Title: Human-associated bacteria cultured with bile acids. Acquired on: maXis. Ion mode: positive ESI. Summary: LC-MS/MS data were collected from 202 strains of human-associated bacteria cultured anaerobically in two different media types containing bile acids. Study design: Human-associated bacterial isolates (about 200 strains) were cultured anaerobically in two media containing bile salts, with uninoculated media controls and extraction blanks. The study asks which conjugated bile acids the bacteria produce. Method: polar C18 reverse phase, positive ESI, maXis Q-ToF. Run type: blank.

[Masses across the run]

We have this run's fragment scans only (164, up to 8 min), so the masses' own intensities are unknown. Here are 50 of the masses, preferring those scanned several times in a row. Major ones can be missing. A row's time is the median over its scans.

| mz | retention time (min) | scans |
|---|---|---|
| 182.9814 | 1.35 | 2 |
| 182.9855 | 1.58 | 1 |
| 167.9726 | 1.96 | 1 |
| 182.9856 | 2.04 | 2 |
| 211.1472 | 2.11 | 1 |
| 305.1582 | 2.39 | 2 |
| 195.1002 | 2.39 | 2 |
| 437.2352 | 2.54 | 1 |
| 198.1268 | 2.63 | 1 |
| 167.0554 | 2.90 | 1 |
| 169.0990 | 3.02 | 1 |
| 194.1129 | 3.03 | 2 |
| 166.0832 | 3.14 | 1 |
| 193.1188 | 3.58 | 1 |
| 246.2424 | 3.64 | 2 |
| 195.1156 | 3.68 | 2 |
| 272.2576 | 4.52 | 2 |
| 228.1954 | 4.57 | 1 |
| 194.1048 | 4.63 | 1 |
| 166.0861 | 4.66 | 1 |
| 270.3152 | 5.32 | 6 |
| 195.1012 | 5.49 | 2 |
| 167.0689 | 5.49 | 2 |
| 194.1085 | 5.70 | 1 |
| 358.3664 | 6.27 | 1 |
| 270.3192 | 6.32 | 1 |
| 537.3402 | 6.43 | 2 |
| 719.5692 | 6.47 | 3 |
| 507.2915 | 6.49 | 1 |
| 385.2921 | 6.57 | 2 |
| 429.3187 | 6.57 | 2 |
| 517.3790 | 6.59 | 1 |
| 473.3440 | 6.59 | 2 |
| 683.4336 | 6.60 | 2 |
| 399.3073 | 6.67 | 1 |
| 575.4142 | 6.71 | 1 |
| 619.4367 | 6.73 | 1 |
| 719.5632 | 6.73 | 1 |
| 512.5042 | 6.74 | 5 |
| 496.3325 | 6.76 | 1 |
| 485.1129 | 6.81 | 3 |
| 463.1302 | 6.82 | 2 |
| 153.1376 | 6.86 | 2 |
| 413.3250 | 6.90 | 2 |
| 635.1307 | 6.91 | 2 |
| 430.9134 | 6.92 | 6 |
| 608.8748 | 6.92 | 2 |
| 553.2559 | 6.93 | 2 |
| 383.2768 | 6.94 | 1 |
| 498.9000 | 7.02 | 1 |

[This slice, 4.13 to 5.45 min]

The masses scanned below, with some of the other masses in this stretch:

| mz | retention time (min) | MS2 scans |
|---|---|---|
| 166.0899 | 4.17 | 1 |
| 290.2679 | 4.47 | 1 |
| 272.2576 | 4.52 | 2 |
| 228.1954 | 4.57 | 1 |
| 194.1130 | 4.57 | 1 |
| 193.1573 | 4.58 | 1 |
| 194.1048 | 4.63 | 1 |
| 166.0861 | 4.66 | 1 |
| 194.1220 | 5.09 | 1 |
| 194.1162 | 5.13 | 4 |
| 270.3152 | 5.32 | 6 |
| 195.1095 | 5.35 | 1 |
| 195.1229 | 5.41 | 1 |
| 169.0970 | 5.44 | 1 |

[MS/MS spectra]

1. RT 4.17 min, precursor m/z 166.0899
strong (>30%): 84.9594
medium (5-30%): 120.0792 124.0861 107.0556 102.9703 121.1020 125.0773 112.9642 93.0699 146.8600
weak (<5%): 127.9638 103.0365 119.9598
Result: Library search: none. No formula scored well.

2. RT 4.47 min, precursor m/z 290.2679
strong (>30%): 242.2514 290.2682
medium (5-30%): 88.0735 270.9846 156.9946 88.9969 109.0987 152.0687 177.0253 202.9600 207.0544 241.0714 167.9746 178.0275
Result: Composition C16H36NO3+; not identified further. This scan alone may not settle the call. Some main peaks are unassigned, so the spectrum may be mixed.

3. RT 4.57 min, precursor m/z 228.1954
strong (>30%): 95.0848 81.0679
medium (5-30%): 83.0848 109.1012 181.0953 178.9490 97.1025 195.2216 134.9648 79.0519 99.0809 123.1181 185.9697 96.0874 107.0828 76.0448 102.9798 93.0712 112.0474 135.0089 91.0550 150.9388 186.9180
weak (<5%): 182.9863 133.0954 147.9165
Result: Composition C13H26NO2+; not identified further. This scan alone may not settle the call.
Peak formulas, by exact mass:
- 109.1012: C8H13+
- 99.0809: C6H11O+
- 95.0848: C7H11+
- 91.0550: C7H7+
- 83.0848: C6H11+

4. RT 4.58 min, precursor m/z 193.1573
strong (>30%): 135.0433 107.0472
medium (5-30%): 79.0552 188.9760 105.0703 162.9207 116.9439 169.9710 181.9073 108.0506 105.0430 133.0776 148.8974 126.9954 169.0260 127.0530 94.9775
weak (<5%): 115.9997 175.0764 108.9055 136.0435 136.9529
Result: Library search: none. No formula scored well. By mass alone: 105.0703 C8H9+.

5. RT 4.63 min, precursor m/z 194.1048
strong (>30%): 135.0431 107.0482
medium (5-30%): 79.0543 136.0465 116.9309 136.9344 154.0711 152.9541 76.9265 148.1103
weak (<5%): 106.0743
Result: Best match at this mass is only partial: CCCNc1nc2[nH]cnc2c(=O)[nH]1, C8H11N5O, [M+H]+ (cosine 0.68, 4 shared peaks). No formula scored well.

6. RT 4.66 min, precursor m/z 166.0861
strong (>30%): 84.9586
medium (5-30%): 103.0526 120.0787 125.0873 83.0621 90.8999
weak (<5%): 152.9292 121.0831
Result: Composition C9H12NO2+; not identified further. This scan alone may not settle the call. Some main peaks are unassigned, so the spectrum may be mixed.

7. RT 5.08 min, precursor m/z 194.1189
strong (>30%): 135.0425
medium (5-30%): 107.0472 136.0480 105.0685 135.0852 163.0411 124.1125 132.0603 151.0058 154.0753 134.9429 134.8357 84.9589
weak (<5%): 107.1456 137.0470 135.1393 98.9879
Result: Composition C11H16NO2+; not identified further. This scan alone may not settle the call. Some main peaks are unassigned, so the spectrum may be mixed.

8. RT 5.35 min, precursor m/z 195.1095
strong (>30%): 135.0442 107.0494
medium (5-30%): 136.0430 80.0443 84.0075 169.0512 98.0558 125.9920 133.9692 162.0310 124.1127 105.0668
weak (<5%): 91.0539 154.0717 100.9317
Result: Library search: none. No formula scored well. By mass alone: 124.1127 C8H14N+.

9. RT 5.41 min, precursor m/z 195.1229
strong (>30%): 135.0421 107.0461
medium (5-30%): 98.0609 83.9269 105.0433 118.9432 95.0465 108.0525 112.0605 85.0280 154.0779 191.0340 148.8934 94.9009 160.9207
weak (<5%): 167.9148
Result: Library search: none. No formula scored well. By mass alone: 98.0609 C5H8NO+.

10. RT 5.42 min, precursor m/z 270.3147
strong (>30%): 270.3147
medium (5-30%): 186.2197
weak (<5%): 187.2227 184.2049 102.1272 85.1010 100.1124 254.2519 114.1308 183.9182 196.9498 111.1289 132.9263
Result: Composition C18H40N+; not identified further. This scan alone may not settle the call.

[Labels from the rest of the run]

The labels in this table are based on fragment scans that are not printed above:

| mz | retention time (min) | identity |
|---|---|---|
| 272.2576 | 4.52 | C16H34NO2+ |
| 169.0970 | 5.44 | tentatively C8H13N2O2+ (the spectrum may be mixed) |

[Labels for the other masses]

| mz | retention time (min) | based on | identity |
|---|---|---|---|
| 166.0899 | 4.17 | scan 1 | unlabelled |
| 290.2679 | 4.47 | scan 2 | probably C16H36NO3+ (the spectrum may be mixed) |
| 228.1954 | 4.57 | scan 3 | probably C13H26NO2+ |
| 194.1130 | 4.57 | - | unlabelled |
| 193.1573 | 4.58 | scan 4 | unlabelled |
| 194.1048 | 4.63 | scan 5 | unlabelled |
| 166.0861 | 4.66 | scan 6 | probably C9H12NO2+ (the spectrum may be mixed) |
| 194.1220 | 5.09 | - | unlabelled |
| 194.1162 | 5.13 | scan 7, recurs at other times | probably C11H16NO2+ (the spectrum may be mixed) (perhaps background, or a peak's tail) |
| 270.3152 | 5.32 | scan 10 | probably C18H40N+ |
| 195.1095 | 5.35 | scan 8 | unlabelled |
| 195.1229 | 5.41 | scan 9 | unlabelled |